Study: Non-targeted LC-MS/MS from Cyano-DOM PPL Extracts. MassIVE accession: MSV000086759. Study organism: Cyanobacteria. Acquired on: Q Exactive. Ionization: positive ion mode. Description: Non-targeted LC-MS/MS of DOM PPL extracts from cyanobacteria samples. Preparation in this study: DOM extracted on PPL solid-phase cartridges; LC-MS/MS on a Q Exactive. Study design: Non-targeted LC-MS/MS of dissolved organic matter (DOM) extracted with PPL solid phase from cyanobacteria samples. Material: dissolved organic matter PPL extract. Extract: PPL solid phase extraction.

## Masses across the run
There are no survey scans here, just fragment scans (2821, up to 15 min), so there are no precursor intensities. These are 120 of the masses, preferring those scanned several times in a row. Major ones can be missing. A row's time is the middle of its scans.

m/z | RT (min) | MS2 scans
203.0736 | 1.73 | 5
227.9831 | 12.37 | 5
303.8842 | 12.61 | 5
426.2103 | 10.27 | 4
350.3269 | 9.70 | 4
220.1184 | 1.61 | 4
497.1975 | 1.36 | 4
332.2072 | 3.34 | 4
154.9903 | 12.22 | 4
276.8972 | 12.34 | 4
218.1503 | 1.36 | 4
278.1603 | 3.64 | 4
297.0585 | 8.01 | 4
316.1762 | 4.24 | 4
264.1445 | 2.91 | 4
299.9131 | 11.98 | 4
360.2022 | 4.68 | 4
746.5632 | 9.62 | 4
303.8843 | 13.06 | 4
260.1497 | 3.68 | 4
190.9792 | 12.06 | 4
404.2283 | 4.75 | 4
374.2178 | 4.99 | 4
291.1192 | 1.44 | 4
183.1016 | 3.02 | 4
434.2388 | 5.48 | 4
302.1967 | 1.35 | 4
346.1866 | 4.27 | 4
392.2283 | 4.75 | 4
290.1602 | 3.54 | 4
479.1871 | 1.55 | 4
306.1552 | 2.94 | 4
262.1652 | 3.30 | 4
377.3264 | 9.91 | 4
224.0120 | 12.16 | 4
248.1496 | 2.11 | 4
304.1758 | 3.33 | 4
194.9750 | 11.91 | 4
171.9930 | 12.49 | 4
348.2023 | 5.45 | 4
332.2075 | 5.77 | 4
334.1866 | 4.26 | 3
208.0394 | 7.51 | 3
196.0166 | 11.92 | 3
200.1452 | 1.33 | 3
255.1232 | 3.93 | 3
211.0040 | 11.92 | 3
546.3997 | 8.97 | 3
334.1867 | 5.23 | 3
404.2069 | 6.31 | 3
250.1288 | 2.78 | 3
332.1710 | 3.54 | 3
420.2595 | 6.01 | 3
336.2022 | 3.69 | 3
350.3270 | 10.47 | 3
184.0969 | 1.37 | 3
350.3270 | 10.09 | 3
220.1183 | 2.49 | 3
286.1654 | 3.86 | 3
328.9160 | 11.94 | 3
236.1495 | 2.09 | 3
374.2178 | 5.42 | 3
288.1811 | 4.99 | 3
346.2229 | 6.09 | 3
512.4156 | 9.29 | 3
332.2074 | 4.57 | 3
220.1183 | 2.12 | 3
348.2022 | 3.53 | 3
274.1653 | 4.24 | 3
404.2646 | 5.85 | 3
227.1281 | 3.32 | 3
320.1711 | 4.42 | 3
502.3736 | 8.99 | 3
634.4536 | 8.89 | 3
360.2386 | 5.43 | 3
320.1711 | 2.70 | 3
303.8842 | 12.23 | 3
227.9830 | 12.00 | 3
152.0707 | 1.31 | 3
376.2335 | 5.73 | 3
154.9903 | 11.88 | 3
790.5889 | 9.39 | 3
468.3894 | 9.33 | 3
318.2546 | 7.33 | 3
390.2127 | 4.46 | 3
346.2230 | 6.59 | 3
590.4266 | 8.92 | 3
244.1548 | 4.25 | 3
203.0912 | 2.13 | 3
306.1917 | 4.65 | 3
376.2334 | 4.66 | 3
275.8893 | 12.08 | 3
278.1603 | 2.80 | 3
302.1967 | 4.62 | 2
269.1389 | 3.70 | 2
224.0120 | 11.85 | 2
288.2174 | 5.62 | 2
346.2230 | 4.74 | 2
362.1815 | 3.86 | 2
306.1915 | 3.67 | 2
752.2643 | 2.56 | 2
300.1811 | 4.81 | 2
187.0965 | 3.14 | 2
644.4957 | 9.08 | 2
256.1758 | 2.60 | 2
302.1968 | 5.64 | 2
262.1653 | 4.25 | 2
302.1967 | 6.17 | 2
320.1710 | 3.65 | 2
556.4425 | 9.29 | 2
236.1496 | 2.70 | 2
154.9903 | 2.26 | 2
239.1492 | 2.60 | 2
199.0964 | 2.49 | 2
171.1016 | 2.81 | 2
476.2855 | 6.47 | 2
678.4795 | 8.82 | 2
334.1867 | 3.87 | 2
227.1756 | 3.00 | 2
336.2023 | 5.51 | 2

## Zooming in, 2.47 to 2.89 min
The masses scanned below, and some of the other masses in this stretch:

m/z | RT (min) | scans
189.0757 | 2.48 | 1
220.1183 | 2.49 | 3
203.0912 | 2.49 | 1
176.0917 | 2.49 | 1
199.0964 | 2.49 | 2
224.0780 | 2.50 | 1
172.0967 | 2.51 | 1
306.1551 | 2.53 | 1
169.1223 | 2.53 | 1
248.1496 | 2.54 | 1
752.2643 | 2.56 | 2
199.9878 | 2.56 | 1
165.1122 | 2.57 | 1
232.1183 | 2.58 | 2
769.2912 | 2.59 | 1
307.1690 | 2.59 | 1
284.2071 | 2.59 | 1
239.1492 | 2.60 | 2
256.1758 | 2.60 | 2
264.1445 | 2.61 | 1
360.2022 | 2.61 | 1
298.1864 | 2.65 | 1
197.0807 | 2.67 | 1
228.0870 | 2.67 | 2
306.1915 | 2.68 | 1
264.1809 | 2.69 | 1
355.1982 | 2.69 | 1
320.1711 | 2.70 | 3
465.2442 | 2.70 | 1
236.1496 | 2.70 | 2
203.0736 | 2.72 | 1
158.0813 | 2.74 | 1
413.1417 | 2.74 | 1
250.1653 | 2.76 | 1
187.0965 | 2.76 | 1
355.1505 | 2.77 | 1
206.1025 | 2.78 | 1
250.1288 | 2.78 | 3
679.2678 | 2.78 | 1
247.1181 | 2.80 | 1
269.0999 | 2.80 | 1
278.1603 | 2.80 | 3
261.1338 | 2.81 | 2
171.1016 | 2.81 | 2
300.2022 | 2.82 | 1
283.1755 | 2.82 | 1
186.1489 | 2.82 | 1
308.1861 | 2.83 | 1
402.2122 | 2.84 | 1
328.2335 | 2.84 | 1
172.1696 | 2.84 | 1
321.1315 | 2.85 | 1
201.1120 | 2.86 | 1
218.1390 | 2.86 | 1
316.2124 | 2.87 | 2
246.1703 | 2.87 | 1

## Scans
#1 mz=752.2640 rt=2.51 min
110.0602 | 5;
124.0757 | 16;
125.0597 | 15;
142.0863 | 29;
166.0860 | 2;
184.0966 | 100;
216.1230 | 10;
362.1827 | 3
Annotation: Small ions: 142.0863 C7H12NO2+, 124.0757 C7H10NO+, 110.0602 C6H8NO+. Candidate ion formulas, none certain: C28H50NO20S+ 0.50; C24H50NO25+ 0.49. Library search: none.

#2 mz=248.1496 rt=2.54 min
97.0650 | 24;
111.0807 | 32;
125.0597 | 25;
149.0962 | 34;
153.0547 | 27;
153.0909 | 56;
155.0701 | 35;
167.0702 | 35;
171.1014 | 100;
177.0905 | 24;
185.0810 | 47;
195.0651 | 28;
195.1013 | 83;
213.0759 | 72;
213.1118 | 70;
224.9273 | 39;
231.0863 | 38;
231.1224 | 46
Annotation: Likely formula C11H18O5 ([M+NH4]+, ion C11H22NO5+). Confidence 0.86.
Annotated peaks: 231.1224 C11H19O5+ loss of NH3; 213.1118 C11H17O4+ loss of H2O + NH3; 195.1013 C11H15O3+ loss of 2 H2O + NH3; 185.0810 C9H13O4+; 177.0905 C11H13O2+; 171.1014 C9H15O3+ loss of C2H7NO2; 167.0702 C9H11O3+; 155.0701 C8H11O3+; 153.0909 C9H13O2+; 153.0547 C8H9O3+; 149.0962 C10H13O+; 125.0597 C7H9O2+; 111.0807 C7H11O+; 97.0650 C6H9O+

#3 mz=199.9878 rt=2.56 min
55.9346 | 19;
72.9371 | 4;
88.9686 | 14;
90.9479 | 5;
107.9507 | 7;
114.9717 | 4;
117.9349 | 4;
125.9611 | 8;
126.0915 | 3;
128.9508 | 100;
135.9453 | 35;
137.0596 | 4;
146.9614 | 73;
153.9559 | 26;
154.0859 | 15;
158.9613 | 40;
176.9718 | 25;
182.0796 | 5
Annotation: Likely inorganic or metal-containing ion. Confidence 0.80.

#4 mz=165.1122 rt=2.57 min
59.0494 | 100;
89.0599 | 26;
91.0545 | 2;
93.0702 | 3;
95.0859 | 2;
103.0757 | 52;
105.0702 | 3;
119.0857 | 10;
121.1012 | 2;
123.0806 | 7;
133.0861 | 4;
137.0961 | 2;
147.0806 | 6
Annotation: [M+H]+ of C7H16O4, probably Triethylene glycol monomethyl ether, COCCOCCOCCO. Confidence 0.74. Likely class: Organooxygen compounds.
Possible structures for C7H16O4 [M+H]+ (probability): Triethylene glycol monomethyl ether, COCCOCCOCCO 74%; other 26%
Annotated peaks: 103.0757 C5H11O2+ loss of C2H6O2; 89.0599 C4H9O2+ loss of C3H8O2; 59.0494 C3H7O+

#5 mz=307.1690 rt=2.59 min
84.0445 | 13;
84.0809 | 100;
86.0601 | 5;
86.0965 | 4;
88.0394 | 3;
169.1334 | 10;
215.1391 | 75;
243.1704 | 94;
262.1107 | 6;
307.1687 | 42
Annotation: Candidate ion formulas, none certain: C13H27N2O4S+ 0.84. The first would be C13H26N2O4S as [M+H]+. Assuming C13H27N2O4S+: peaks explained: 262.1107 C11H20NO4S+, 243.1704 C12H23N2O3+, 215.1391 C10H19N2O3+, 169.1334 C9H17N2O+, 86.0601 C4H8NO+, 84.0809 C5H10N+, 84.0445 C4H6NO+. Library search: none.

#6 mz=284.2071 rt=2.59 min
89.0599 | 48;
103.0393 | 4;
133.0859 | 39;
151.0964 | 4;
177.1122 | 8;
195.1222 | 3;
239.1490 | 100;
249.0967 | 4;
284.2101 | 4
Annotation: Tentatively 3,6,9,12,15-Pentaoxaheptadecan-1-ol, CCOCCOCCOCCOCCOCCO (C12H26O6, [M+NH4]+). Confidence 0.54. Likely class: Organooxygen compounds.
Possible structures for C12H26O6 [M+NH4]+ (probability): 3,6,9,12,15-Pentaoxaheptadecan-1-ol, CCOCCOCCOCCOCCOCCO 54%; other 46%
Annotated peaks: 284.2101 C12H30NO6+ (precursor); 239.1490 C10H23O6+ loss of C2H7N; 133.0859 C6H13O3+; 103.0393 C4H7O3+; 89.0599 C4H9O2+

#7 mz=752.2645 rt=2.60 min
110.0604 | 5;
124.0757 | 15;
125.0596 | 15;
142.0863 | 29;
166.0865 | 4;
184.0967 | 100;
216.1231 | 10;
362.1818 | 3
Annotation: Small ions: 142.0863 C7H12NO2+, 124.0757 C7H10NO+. Candidate ion formulas, none certain: C28H50NO20S+ 0.49; C24H50NO25+ 0.49. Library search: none.

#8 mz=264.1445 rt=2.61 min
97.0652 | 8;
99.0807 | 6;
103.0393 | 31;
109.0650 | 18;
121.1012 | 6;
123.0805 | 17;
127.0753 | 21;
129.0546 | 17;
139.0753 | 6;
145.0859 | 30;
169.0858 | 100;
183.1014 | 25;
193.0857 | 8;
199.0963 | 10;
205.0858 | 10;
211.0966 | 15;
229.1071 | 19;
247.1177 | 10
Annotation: Composition C11H22NO6+; not identified further. Confidence 0.99.
Annotated peaks: 247.1177 C11H19O6+ loss of NH3; 229.1071 C11H17O5+ loss of H2O + NH3; 211.0966 C11H15O4+ loss of 2 H2O + NH3; 199.0963 C10H15O4+; 193.0857 C11H13O3+; 183.1014 C10H15O3+; 169.0858 C9H13O3+; 145.0859 C7H13O3+; 139.0753 C8H11O2+; 129.0546 C6H9O3+; 127.0753 C7H11O2+; 121.1012 C9H13+; 109.0650 C7H9O+; 103.0393 C4H7O3+; 99.0807 C6H11O+; 97.0652 C6H9O+

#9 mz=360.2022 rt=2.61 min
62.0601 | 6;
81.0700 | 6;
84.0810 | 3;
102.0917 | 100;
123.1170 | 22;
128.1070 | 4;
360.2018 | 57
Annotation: Composition C17H30NO7+; not identified further. Confidence 0.97.
Annotated peaks: 360.2018 C17H30NO7+ (precursor); 128.1070 C7H14NO+; 123.1170 C9H15+; 102.0917 C5H12NO+; 81.0700 C6H9+; 62.0601 C2H8NO+

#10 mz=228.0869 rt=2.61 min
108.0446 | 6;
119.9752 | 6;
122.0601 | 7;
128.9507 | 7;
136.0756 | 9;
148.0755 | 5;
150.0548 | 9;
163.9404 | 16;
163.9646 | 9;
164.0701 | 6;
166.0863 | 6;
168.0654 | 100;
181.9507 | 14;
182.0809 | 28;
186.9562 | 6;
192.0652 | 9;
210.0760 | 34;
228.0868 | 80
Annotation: Likely formula C10H13NO5 ([M+H]+, ion C10H14NO5+). Confidence 0.91.
Possible structures for C10H13NO5 [M+H]+ (probability): O=C(O)CCc1c[nH]c(CO)c1CC(=O)O 7%; 2-[(3-oxocyclohexen-1-yl)amino]butanedioic acid, O=C(O)CC(NC1=CC(=O)CCC1)C(=O)O 4%; other 89%
Annotated peaks: 228.0868 C10H14NO5+ (precursor); 210.0760 C10H12NO4+ loss of H2O; 192.0652 C10H10NO3+ loss of 2 H2O; 182.0809 C9H12NO3+ loss of CH2O2; 168.0654 C8H10NO3+ loss of C2H4O2; 166.0863 C9H12NO2+ loss of CH2O3; 164.0701 C9H10NO2+ loss of CH2O2 + H2O; 150.0548 C8H8NO2+ loss of C2H6O3; 148.0755 C9H10NO+ loss of CH4O4; 136.0756 C8H10NO+ loss of C2H4O4; 122.0601 C7H8NO+; 108.0446 C6H6NO+

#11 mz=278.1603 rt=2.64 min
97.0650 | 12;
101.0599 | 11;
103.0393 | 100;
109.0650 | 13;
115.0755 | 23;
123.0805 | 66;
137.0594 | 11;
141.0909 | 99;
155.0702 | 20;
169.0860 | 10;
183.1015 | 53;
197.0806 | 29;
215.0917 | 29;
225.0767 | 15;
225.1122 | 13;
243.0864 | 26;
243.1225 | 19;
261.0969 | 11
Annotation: Likely formula C12H20O6 ([M+NH4]+, ion C12H24NO6+). Confidence 0.86.
Annotated peaks: 243.1225 C12H19O5+ loss of H2O + NH3; 225.1122 C12H17O4+ loss of 2 H2O + NH3; 215.0917 C10H15O5+; 197.0806 C10H13O4+; 183.1015 C10H15O3+; 169.0860 C9H13O3+; 141.0909 C8H13O2+; 137.0594 C8H9O2+; 115.0755 C6H11O2+; 109.0650 C7H9O+; 103.0393 C4H7O3+; 101.0599 C5H9O2+; 97.0650 C6H9O+

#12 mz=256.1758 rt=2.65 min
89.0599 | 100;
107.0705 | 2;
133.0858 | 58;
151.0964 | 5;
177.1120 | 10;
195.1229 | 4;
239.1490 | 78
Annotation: C10H22O6, seen as [M+NH4]+; assigned to pentaethylene glycol, OCCOCCOCCOCCOCCO. Confidence 0.91. Likely class: Organooxygen compounds.
Possible structures for C10H22O6 [M+NH4]+ (probability): pentaethylene glycol, OCCOCCOCCOCCOCCO 91%; other 9%
Annotated peaks: 239.1490 C10H23O6+ loss of NH3; 177.1120 C8H17O4+; 151.0964 C6H15O4+; 133.0858 C6H13O3+; 89.0599 C4H9O2+

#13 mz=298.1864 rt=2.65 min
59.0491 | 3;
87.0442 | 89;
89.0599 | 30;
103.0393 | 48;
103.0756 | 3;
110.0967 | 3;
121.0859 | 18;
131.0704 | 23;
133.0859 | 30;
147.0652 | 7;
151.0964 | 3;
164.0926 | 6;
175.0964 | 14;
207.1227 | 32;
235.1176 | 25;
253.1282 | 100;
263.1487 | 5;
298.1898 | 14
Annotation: Likely formula C12H24O7 ([M+NH4]+, ion C12H28NO7+). Confidence 0.96. Likely class: Carboxylic acids and derivatives.
Possible structures for C12H24O7 [M+NH4]+ (probability): CCOC(=O)COCCOCCOCCOCCO 48%; other 52%
Annotated peaks: 263.1487 C12H23O6+ loss of H2O + NH3; 253.1282 C10H21O7+ loss of C2H7N; 235.1176 C10H19O6+; 207.1227 C9H19O5+ loss of C3H9NO2; 164.0926 C6H14NO4+; 147.0652 C6H11O4+; 133.0859 C6H13O3+; 131.0704 C6H11O3+; 121.0859 C5H13O3+; 103.0393 C4H7O3+; 89.0599 C4H9O2+; 87.0442 C4H7O2+

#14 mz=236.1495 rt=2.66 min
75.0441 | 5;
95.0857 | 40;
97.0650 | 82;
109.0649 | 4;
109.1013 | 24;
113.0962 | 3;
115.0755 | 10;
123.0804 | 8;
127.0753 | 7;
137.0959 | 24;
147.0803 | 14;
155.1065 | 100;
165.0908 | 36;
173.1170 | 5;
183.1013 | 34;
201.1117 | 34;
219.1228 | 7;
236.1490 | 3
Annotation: Likely formula C10H18O5 ([M+NH4]+, ion C10H22NO5+). Confidence 0.99.
Annotated peaks: 236.1490 C10H22NO5+ (precursor); 219.1228 C10H19O5+ loss of NH3; 201.1117 C10H17O4+ loss of H2O + NH3; 183.1013 C10H15O3+ loss of 2 H2O + NH3; 173.1170 C9H17O3+ loss of CH5NO2; 165.0908 C10H13O2+; 155.1065 C9H15O2+; 147.0803 C10H11O+; 137.0959 C9H13O+; 127.0753 C7H11O2+; 115.0755 C6H11O2+; 109.1013 C8H13+; 97.0650 C6H9O+; 95.0857 C7H11+; 75.0441 C3H7O2+

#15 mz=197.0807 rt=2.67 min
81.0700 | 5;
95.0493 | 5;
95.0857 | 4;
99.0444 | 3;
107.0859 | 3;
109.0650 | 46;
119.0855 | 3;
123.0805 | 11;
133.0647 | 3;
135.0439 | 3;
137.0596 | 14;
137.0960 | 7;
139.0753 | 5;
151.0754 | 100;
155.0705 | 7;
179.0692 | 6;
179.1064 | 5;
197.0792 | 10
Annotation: Composition C10H13O4+; not identified further. Confidence 1.00.
Annotated peaks: 197.0792 C10H13O4+ (precursor); 155.0705 C8H11O3+ loss of C2H2O; 151.0754 C9H11O2+ loss of CH2O2; 139.0753 C8H11O2+ loss of C2H2O2; 137.0596 C8H9O2+ loss of C2H4O2; 109.0650 C7H9O+ loss of C3H4O3; 95.0493 C6H7O+; 81.0700 C6H9+

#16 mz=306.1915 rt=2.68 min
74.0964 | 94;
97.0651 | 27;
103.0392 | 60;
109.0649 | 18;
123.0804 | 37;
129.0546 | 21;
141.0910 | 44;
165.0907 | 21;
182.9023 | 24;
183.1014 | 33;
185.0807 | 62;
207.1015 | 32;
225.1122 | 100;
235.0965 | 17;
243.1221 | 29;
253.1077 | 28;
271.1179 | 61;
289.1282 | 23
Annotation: Best ion formula, uncertain: C14H28NO6+. Confidence 0.51.
Annotated peaks: 243.1221 C12H19O5+; 225.1122 C12H17O4+; 207.1015 C12H15O3+; 165.0907 C10H13O2+; 141.0910 C8H13O2+; 129.0546 C6H9O3+; 109.0649 C7H9O+; 103.0392 C4H7O3+; 97.0651 C6H9O+; 74.0964 C4H12N+

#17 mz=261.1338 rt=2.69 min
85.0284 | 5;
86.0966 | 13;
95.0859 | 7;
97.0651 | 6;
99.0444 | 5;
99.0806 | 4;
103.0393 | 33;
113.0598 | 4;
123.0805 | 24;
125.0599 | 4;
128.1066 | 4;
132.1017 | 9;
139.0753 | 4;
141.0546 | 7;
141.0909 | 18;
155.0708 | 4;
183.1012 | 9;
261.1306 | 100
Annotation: Appears at about the same time as scan 11, and the two masses fit one molecule, C12H20O6, as [M+NH4]+ there and [M+H]+ here. Going by this scan only: Neutral losses: C6H10O5 to 99.0806. Small ions: 155.0708 C8H11O3+, 125.0599 C7H9O2+, 113.0598 C6H9O2+, 103.0393 C4H7O3+, 99.0806 C6H11O+, 99.0444 C5H7O2+, 97.0651 C6H9O+, 95.0859 C7H11+, 86.0966 C5H12N+, 85.0284 C4H5O2+. Possible markers: 86.0966 (leucine or isoleucine immonium). Formula: undetermined. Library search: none.

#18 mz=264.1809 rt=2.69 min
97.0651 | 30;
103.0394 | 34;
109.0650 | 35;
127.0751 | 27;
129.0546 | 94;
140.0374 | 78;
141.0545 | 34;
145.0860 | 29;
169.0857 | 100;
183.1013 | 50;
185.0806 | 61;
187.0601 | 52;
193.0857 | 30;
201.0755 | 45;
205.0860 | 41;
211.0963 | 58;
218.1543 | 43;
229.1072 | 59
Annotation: Best ion formula, uncertain: C12H26NO5+.

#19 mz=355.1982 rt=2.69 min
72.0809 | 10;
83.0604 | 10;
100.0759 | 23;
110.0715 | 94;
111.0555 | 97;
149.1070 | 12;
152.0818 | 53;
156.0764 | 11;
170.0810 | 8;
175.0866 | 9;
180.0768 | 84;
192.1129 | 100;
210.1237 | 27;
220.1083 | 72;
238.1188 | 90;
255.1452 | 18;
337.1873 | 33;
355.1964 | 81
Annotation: Likely formula C16H26N4O5 ([M+H]+, ion C16H27N4O5+). Confidence 1.00. Likely class: Carboxylic acids and derivatives.
Possible structures for C16H26N4O5 [M+H]+ (probability): CCC(O)CC(=O)NC(Cc1cnc[nH]1)C(=O)NC(C(=O)O)C(C)C (in silico) 16%; other 84%
Annotated peaks: 355.1964 C16H27N4O5+ (precursor); 337.1873 C16H25N4O4+ loss of H2O; 255.1452 C11H19N4O3+; 238.1188 C11H16N3O3+; 220.1083 C11H14N3O2+; 210.1237 C10H16N3O2+; 192.1129 C10H14N3O+; 180.0768 C8H10N3O2+; 175.0866 C10H11N2O+; 170.0810 C8H12NO3+; 156.0764 C6H10N3O2+; 152.0818 C7H10N3O+; 149.1070 C9H13N2+; 111.0555 C5H7N2O+; 110.0715 C5H8N3+; 100.0759 C5H10NO+; 83.0604 C4H7N2+; 72.0809 C4H10N+

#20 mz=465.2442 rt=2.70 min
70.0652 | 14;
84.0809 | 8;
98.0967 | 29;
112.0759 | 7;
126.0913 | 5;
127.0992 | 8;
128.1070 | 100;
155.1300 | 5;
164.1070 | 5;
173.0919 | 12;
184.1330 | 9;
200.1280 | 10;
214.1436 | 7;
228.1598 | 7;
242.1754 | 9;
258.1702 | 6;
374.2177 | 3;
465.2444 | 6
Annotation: Small ions: 173.0919 C7H13N2O3+, 128.1070 C7H14NO+, 112.0759 C6H10NO+, 98.0967 C6H12N+, 84.0809 C5H10N+, 70.0652 C4H8N+. Candidate ion formulas, none certain: C20H37N2O10+ 0.36; C21H33N6O6+ 0.16. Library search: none.

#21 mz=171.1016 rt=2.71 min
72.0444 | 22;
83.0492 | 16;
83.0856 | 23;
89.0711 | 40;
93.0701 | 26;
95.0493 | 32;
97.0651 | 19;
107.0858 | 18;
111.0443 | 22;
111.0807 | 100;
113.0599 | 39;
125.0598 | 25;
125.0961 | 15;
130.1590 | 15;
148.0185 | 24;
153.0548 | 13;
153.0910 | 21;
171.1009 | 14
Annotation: Likely formula C9H14O3 ([M+H]+, ion C9H15O3+). Confidence 0.80.
Annotated peaks: 171.1009 C9H15O3+ (precursor); 153.0910 C9H13O2+ loss of H2O; 125.0961 C8H13O+ loss of CH2O2; 125.0598 C7H9O2+ loss of C2H6O; 113.0599 C6H9O2+ loss of C3H6O; 111.0807 C7H11O+ loss of C2H4O2; 111.0443 C6H7O2+ loss of C3H8O; 107.0858 C8H11+ loss of CH2O2 + H2O; 97.0651 C6H9O+ loss of C3H6O2; 95.0493 C6H7O+ loss of C3H8O2; 93.0701 C7H9+ loss of C2H6O3; 83.0856 C6H11+ loss of C3H4O3; 83.0492 C5H7O+ loss of C4H8O2

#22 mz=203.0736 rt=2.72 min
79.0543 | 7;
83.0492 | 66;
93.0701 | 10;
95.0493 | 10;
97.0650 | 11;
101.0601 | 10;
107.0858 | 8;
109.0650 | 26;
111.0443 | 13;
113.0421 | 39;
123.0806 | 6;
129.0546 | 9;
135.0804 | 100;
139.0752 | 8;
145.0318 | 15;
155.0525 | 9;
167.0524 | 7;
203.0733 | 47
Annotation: Candidate ion formulas, none certain: C9H15O3S+ 0.89. Assuming C9H15O3S+: fragments: 167.0524 C9H11OS+, 155.0525 C8H11OS+, 145.0318 C6H9O2S+, 139.0752 C8H11O2+, 135.0804 C9H11O+, 129.0546 C6H9O3+, 113.0421 C6H9S+, 111.0443 C6H7O2+, 109.0650 C7H9O+, 107.0858 C8H11+, 101.0601 C5H9O2+, 97.0650 C6H9O+, 95.0493 C6H7O+, 93.0701 C7H9+, 83.0492 C5H7O+, 79.0543 C6H7+. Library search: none.

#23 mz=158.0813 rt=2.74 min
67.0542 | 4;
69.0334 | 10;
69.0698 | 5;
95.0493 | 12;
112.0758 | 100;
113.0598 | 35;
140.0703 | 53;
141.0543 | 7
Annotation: Composition C7H12NO3+; not identified further. Confidence 1.00.
Annotated peaks: 141.0543 C7H9O3+ loss of NH3; 140.0703 C7H10NO2+ loss of H2O; 113.0598 C6H9O2+ loss of CH3NO; 112.0758 C6H10NO+ loss of CH2O2; 95.0493 C6H7O+ loss of CH5NO2; 69.0698 C5H9+ loss of C2H3NO3; 69.0334 C4H5O+ loss of C3H7NO2; 67.0542 C5H7+ loss of C2H5NO3

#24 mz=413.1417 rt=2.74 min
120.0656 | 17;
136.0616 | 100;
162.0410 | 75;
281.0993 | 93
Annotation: Neutral formula C15H20N6O8 ([M+H]+); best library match N6-Threonylcarbamoyladenosine, SMILES CC(O)C(NC(=O)Nc1ncnc2c1ncn2C1OC(CO)C(O)C1O)C(=O)O. Compound class: Purine nucleosides.
Annotated peaks: 281.0993 C10H13N6O4+; 162.0410 C6H4N5O+; 136.0616 C5H6N5+ protonated adenine; 120.0656 C4H10NO3+

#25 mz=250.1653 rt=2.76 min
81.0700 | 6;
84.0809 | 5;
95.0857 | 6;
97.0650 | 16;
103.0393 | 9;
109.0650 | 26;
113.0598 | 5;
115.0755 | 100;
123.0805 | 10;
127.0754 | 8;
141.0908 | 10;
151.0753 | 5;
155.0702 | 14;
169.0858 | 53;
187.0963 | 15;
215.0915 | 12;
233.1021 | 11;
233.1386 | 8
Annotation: Best ion formula, uncertain: C11H24NO5+. Confidence 0.89.
Annotated peaks: 233.1386 C11H21O5+ loss of NH3; 187.0963 C9H15O4+; 169.0858 C9H13O3+; 155.0702 C8H11O3+; 151.0753 C9H11O2+; 141.0908 C8H13O2+; 127.0754 C7H11O2+; 115.0755 C6H11O2+; 113.0598 C6H9O2+; 109.0650 C7H9O+; 103.0393 C4H7O3+; 97.0650 C6H9O+; 95.0857 C7H11+; 81.0700 C6H9+

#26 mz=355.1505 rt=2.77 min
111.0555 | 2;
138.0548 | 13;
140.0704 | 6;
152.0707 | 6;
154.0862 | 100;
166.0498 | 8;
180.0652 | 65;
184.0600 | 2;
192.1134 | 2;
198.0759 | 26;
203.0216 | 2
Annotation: Likely formula C16H22N2O7 ([M+H]+, ion C16H23N2O7+). A better scan would help confirm this. Confidence 0.76.
Annotated peaks: 198.0759 C9H12NO4+; 180.0652 C9H10NO3+; 166.0498 C8H8NO3+; 154.0862 C8H12NO2+; 152.0707 C8H10NO2+; 140.0704 C7H10NO2+; 138.0548 C7H8NO2+

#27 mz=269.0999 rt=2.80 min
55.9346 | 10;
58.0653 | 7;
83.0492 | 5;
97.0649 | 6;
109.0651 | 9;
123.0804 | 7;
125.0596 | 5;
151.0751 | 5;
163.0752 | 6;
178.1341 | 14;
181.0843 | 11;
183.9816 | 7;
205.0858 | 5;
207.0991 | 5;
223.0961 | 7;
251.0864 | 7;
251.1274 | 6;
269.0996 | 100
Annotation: Composition C11H18NaO6+; not identified further. This ion alone may not settle the call. Confidence 0.93.
Annotated peaks: 269.0996 C11H18NaO6+ (precursor); 207.0991 C10H16NaO3+ loss of CH2O3; 181.0843 C8H14NaO3+ loss of C3H4O3; 163.0752 C10H11O2+; 151.0751 C9H11O2+; 125.0596 C7H9O2+; 109.0651 C7H9O+; 97.0649 C6H9O+; 83.0492 C5H7O+

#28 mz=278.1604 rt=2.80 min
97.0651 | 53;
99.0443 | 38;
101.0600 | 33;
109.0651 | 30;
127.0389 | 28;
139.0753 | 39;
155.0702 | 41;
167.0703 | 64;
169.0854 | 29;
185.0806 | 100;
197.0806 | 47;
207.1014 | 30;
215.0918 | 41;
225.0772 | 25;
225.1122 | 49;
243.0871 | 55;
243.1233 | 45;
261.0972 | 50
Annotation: Best ion formula, uncertain: C12H24NO6+. Confidence 0.56.
Annotated peaks: 243.1233 C12H19O5+ loss of H2O + NH3; 225.1122 C12H17O4+ loss of 2 H2O + NH3; 215.0918 C10H15O5+; 207.1014 C12H15O3+; 197.0806 C10H13O4+; 185.0806 C9H13O4+; 169.0854 C9H13O3+; 167.0703 C9H11O3+; 139.0753 C8H11O2+; 127.0389 C6H7O3+; 109.0651 C7H9O+; 101.0600 C5H9O2+; 99.0443 C5H7O2+; 97.0651 C6H9O+

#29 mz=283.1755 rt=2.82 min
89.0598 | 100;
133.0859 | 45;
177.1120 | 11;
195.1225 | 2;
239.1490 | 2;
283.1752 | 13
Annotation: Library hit: Hexaethylene glycol; C12H26O7; [M+H]+; OCCOCCOCCOCCOCCOCCO. Class: Organooxygen compounds.
Annotated peaks: 283.1752 C12H27O7+ (precursor); 239.1490 C10H23O6+ loss of C2H4O; 195.1225 C8H19O5+ loss of C4H8O2; 177.1120 C8H17O4+; 133.0859 C6H13O3+; 89.0598 C4H9O2+

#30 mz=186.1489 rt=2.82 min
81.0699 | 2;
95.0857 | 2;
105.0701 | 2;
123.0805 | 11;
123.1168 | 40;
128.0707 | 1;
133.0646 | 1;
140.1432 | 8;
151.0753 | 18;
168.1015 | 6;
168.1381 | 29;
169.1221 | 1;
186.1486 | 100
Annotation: Likely formula C10H19NO2 ([M+H]+, ion C10H20NO2+). Confidence 0.87.
Annotated peaks: 186.1486 C10H20NO2+ (precursor); 168.1381 C10H18NO+ loss of H2O; 140.1432 C9H18N+ loss of CH2O2; 123.1168 C9H15+ loss of CH5NO2; 105.0701 C8H9+; 95.0857 C7H11+ loss of C3H9NO2; 81.0699 C6H9+

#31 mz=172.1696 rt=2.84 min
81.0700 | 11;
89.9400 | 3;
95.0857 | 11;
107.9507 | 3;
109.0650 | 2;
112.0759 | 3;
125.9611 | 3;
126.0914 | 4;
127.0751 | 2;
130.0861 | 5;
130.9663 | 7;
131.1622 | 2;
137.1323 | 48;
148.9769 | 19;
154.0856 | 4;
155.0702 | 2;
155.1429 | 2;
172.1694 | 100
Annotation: Best ion formula, uncertain: C10H22NO+. Confidence 0.65.
Annotated peaks: 172.1694 C10H22NO+ (precursor); 137.1323 C10H17+ loss of H2O + NH3; 95.0857 C7H11+; 81.0700 C6H9+

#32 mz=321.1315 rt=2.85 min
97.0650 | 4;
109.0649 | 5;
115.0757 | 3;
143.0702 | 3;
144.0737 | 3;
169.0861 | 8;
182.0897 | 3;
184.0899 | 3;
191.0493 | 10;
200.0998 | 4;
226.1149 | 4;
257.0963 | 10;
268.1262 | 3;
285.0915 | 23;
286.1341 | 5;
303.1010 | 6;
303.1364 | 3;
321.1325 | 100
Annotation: Appears at about the same time as scan 29, and the two masses fit one molecule, C12H26O7, as [M+H]+ there and [M+K]+ here. So this ion is probably C12H26KO7+.

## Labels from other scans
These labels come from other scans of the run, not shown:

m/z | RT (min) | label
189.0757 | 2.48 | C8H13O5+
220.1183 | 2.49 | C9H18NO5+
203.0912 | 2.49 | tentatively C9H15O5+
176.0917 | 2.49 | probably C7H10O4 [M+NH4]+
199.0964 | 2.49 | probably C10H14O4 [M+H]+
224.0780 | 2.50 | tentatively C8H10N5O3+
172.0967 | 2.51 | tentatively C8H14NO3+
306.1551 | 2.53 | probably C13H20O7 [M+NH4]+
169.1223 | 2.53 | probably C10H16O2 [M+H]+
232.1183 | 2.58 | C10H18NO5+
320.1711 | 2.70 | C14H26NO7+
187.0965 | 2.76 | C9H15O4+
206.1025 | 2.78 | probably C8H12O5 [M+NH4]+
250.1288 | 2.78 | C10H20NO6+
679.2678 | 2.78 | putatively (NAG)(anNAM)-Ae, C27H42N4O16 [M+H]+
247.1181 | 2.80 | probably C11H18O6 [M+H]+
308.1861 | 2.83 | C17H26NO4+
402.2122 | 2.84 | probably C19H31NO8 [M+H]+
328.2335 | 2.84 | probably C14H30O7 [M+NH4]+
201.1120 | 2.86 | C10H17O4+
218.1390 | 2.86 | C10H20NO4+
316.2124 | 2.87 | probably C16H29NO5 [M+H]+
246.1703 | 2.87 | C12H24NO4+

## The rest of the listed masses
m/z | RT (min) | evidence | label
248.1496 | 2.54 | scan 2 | probably C11H18O5 [M+NH4]+
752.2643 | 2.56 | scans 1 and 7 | no label
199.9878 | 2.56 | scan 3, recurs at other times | probably an inorganic or metal-containing ion (perhaps background, or a peak's tail)
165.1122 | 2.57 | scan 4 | likely Triethylene glycol monomethyl ether, C7H16O4 [M+H]+, usually a lab contaminant
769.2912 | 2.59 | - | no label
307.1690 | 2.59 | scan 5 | no label
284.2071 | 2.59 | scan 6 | tentatively 3,6,9,12,15-Pentaoxaheptadecan-1-ol, C12H26O6 [M+NH4]+, usually a lab contaminant
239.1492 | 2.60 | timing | probably [M+H]+ of the molecule that gives 256.1758 (pentaethylene glycol), usually a lab contaminant
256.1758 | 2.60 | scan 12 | pentaethylene glycol, C10H22O6 [M+NH4]+, usually a lab contaminant
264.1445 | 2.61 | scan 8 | C11H22NO6+
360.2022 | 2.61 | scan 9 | C17H30NO7+
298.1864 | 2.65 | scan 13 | probably C12H24O7 [M+NH4]+
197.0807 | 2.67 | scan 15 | C10H13O4+
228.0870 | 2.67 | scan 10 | probably C10H13NO5 [M+H]+
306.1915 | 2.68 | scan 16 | tentatively C14H28NO6+
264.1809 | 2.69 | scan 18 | tentatively C12H26NO5+
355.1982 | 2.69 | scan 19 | probably C16H26N4O5 [M+H]+
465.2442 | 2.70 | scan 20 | no label
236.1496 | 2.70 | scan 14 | probably C10H18O5 [M+NH4]+
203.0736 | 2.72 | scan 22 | no label
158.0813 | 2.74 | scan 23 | C7H12NO3+
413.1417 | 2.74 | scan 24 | putatively N6-Threonylcarbamoyladenosine, C15H20N6O8 [M+H]+
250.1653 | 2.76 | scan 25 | tentatively C11H24NO5+
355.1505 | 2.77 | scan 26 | probably C16H22N2O7 [M+H]+
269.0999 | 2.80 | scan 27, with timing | probably [M+Na]+ of the molecule that gives 247.1181 (C11H18O6)
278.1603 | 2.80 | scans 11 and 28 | probably C12H20O6 [M+NH4]+
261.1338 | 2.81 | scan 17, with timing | probably [M+H]+ of the molecule that gives 278.1603 (C12H20O6)
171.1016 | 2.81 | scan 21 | probably C9H14O3 [M+H]+
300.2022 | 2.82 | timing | probably [M+NH4]+ of the molecule that gives 283.1755 (putatively Hexaethylene glycol), usually a lab contaminant
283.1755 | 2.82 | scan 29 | putatively Hexaethylene glycol, C12H26O7 [M+H]+, usually a lab contaminant
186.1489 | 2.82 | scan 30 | probably C10H19NO2 [M+H]+
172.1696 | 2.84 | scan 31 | tentatively C10H22NO+
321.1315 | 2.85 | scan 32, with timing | probably [M+K]+ of the molecule that gives 283.1755 (putatively Hexaethylene glycol), usually a lab contaminant

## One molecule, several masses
- At 2.60 min, 2 masses probably come from one molecule, pentaethylene glycol (C10H22O6), usually a lab contaminant: 256.1758 [M+NH4]+ and 239.1492 [M+H]+.
- At 2.80 min, 2 masses probably come from one molecule, C11H18O6: 247.1181 [M+H]+ and 269.0999 [M+Na]+.
- At 2.80 min, 2 masses probably come from one molecule, C12H20O6: 278.1603 [M+NH4]+ and 261.1338 [M+H]+.
- At 2.82 min, 3 masses probably come from one molecule, putatively Hexaethylene glycol (C12H26O7), usually a lab contaminant: 283.1755 [M+H]+, 300.2022 [M+NH4]+ and 321.1315 [M+K]+.